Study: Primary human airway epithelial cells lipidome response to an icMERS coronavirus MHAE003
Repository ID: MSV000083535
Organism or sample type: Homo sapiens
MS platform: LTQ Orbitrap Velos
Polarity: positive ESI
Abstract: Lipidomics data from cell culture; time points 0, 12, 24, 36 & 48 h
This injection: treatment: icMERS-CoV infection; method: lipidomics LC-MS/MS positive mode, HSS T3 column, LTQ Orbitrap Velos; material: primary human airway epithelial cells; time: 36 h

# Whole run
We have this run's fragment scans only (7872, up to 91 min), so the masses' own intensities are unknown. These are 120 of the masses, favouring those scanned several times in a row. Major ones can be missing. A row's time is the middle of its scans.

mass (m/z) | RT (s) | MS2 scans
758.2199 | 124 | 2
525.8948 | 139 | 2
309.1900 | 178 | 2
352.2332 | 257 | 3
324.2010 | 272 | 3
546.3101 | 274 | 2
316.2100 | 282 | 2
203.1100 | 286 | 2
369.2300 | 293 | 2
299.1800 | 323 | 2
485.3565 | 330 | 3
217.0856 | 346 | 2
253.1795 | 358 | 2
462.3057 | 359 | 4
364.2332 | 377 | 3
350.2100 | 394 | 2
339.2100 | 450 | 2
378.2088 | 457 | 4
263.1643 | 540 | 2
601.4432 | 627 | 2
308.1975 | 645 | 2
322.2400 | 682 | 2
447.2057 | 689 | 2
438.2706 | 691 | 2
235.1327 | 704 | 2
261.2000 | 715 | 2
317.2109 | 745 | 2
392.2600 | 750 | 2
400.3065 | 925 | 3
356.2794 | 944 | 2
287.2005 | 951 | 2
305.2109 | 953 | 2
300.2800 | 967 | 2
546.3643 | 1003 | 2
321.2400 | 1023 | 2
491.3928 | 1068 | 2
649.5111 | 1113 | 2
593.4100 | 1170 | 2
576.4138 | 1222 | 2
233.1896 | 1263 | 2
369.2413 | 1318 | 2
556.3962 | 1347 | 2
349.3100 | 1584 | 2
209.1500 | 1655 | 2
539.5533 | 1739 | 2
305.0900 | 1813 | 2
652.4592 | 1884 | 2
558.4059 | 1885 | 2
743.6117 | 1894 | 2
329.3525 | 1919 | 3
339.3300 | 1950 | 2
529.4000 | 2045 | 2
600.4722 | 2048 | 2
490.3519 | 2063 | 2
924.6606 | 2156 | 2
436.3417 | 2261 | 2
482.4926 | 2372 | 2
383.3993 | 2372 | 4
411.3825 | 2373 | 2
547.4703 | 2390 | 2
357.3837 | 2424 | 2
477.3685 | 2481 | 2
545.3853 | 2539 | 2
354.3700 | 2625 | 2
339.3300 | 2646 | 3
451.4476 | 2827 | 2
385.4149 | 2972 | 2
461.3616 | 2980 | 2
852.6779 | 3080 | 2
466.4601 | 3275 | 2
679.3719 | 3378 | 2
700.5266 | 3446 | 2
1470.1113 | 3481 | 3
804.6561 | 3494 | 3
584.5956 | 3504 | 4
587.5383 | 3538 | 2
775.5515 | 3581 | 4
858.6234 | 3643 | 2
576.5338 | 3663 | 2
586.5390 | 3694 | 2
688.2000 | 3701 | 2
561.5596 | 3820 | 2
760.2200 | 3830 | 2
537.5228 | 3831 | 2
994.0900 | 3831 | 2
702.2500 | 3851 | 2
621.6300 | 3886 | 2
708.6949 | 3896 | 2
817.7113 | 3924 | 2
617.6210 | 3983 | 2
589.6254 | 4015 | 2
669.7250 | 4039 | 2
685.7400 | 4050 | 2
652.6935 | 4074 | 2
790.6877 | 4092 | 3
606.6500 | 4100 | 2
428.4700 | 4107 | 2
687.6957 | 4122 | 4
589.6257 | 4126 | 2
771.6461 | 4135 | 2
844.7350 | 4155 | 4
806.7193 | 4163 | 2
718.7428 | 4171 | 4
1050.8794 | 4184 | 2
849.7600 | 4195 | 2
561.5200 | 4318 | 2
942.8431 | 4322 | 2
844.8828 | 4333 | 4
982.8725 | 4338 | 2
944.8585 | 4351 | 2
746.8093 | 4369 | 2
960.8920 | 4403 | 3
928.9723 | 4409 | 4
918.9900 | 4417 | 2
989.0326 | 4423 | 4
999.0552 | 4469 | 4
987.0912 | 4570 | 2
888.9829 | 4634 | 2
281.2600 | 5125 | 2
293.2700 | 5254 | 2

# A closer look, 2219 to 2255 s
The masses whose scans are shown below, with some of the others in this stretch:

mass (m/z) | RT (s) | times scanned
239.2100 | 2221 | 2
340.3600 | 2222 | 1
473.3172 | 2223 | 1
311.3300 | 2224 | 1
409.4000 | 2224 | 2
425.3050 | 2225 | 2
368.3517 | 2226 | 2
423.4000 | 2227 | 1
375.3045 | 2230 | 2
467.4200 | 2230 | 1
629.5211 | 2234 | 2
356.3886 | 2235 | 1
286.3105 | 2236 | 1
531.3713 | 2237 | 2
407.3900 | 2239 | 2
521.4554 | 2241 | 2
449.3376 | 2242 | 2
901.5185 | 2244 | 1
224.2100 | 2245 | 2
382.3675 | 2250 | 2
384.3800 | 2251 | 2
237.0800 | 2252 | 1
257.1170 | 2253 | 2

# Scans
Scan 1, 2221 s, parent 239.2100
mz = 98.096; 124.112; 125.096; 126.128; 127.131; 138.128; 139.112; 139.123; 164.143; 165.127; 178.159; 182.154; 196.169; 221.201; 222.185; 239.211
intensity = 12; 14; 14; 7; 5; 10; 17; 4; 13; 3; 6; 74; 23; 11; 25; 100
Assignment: The ion is C14H27N2O+. Estimated probability 0.95.

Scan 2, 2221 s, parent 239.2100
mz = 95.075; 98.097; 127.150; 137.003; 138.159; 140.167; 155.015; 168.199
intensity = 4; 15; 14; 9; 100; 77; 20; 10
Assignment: The ion is C14H27N2O+. A better scan would help confirm this. Some main peaks are unassigned, so the spectrum may be mixed.

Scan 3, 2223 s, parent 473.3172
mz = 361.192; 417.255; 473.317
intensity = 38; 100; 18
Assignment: Losses from the precursor: C4H8 to 417.255. Fragment formulas: 417.255 C25H38O3P+, 361.192 C21H30O3P+. Ion C29H46O3P+, likely [M+H]+ of C29H45O3P; structure open. Estimated probability 0.70. Class: Benzene and substituted derivatives.

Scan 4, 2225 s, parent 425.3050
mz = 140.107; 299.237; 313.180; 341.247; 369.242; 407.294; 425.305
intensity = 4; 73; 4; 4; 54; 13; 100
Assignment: Fragment formulas: 407.294 C28H39O2+, 369.242 C24H33O3+, 341.247 C23H33O2+, 299.237 C21H31O+. The ion is C28H41O3+. Estimated probability 0.94.

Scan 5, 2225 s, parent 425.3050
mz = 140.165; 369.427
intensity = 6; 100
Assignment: The ion is C28H41O3+. A better scan would help confirm this. Some main peaks are unassigned, so the spectrum may be mixed.

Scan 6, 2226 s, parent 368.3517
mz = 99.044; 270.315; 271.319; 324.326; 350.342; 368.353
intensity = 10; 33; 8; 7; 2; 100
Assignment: Assigned ions: 270.315 C18H40N+, 99.044 C5H7O2+. Ion C23H46NO2+, likely [M+H]+ of C23H45NO2; structure open. Estimated probability 0.87.
Chance of each structure for C23H45NO2 [M+H]+: CCCCCCCCCCCCCCCCCCNC(=O)CCC(C)=O (in silico) (0.16); other (0.84)

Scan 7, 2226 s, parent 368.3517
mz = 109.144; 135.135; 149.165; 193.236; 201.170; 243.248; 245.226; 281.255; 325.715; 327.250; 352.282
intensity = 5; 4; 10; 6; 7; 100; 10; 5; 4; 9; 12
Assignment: The ion is C23H46NO2+. A better scan would help confirm this. Some main peaks are unassigned, so the spectrum may be mixed.

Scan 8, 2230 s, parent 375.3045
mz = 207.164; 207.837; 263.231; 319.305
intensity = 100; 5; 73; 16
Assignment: Ion formula probably C28H39+. A better scan would help confirm this. Some main peaks are unassigned, so the spectrum may be mixed.

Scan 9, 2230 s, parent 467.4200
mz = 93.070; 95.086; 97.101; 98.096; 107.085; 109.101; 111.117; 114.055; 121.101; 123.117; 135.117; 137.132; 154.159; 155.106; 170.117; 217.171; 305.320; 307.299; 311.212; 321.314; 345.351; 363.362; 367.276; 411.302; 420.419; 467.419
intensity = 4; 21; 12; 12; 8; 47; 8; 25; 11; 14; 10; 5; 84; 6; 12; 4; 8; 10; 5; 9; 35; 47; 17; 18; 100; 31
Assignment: Fragments with one fitting formula: 154.159 C10H20N+, 123.117 C9H15+, 114.055 C5H8NO2+, 109.101 C8H13+, 95.086 C7H11+. Formula candidates: C28H55N2O3+ 0.40.

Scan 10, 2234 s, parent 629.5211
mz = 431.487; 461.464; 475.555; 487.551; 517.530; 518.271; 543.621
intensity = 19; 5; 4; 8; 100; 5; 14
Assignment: Reads as inorganic or metal-containing ion. Estimated probability 0.80.

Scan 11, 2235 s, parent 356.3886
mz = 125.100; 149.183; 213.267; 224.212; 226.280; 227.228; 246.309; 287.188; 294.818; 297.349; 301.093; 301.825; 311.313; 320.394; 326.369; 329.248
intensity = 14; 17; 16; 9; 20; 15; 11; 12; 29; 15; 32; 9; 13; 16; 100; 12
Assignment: Ion formula probably C23H50NO+. A better scan would help confirm this. Some main peaks are unassigned, so the spectrum may be mixed.

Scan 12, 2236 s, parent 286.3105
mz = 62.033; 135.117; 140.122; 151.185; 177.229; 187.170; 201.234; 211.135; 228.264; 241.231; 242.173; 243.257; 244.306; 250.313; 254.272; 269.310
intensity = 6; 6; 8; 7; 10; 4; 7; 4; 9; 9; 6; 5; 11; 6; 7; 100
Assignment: Ion formula probably C18H40NO+.

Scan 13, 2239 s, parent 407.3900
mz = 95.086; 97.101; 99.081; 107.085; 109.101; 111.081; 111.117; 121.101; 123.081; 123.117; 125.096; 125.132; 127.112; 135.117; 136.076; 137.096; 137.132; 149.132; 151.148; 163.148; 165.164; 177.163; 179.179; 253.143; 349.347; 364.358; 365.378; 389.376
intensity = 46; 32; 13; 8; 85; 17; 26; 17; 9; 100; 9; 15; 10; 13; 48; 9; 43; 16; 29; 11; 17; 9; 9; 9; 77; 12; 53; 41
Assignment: Losses from the precursor: C2H2O to 365.378. Fragment formulas: 349.347 C24H45O+, 123.117 C9H15+, 109.101 C8H13+. Ion C27H51O2+, likely [M+H]+ of C27H50O2; structure open. Estimated probability 0.90.

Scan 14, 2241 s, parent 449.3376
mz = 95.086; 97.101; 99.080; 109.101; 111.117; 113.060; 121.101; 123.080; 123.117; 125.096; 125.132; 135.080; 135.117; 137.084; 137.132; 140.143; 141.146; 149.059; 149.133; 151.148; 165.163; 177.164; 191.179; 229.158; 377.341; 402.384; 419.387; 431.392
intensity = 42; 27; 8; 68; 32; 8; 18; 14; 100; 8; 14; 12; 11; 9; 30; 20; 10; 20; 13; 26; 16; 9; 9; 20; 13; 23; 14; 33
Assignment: Fragments with one fitting formula: 137.132 C10H17+, 123.117 C9H15+, 111.117 C8H15+, 109.101 C8H13+, 95.086 C7H11+. Formula candidates: C26H45N2O4+ 0.14.

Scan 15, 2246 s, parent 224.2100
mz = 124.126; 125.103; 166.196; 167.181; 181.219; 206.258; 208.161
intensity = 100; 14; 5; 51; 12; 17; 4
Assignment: Ion formula probably C13H26N3+. A better scan would help confirm this. Some main peaks are unassigned, so the spectrum may be mixed.

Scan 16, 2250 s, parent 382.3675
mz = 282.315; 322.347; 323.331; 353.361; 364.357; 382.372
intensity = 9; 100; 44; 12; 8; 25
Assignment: Assigned ions: 364.357 C24H46NO+, 323.331 C22H43O+, 322.347 C22H44N+, 282.315 C19H40N+. Ion C24H48NO2+, likely [M+H]+ of C24H47NO2; structure open. Estimated probability 0.94.

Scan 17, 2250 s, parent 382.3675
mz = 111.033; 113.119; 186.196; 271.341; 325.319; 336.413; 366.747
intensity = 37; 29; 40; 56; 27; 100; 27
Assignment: The ion is C24H48NO2+. A better scan would help confirm this. Some main peaks are unassigned, so the spectrum may be mixed.

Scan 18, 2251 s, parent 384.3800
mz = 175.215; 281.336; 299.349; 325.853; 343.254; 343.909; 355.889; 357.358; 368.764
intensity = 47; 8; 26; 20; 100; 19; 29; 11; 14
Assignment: Ion formula probably C24H50NO2+. A better scan would help confirm this. Some main peaks are unassigned, so the spectrum may be mixed.

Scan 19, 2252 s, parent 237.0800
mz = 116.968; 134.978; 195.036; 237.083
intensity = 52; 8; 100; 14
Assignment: Reads as inorganic or metal-containing ion. Estimated probability 0.93.

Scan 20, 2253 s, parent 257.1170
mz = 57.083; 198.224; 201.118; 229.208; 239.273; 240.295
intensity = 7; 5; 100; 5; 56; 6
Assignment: Ion formula probably C16H17O3+. A better scan would help confirm this. Some main peaks are unassigned, so the spectrum may be mixed.

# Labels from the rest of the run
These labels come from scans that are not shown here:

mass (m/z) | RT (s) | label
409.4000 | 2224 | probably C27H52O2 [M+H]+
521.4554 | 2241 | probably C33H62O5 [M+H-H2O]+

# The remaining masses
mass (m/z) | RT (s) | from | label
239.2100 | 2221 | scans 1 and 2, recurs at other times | C14H27N2O+ (perhaps background, or a peak's tail)
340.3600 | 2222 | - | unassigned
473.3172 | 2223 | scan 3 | probably C29H45O3P [M+H]+
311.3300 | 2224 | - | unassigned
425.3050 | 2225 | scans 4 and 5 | C28H41O3+
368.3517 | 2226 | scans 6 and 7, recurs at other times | probably C23H45NO2 [M+H]+ (perhaps background, or a peak's tail)
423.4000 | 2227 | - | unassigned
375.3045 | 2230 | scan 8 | tentatively C28H39+ (the spectrum may be mixed)
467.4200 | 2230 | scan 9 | unassigned
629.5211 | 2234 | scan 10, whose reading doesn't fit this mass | unassigned
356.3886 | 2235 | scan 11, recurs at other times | tentatively C23H50NO+ (the spectrum may be mixed) (perhaps background, or a peak's tail)
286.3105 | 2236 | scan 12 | tentatively C18H40NO+
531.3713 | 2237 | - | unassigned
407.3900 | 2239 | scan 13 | probably C27H50O2 [M+H]+
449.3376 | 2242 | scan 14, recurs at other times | unassigned (perhaps background, or a peak's tail)
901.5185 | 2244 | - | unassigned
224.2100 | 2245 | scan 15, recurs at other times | tentatively C13H26N3+ (the spectrum may be mixed) (perhaps background, or a peak's tail)
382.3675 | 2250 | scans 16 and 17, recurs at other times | probably C24H47NO2 [M+H]+ (perhaps background, or a peak's tail)
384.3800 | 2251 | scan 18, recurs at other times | tentatively C24H50NO2+ (the spectrum may be mixed) (perhaps background, or a peak's tail)
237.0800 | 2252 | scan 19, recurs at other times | probably an inorganic or metal-containing ion (perhaps background, or a peak's tail)
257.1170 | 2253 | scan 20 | tentatively C16H17O3+ (the spectrum may be mixed)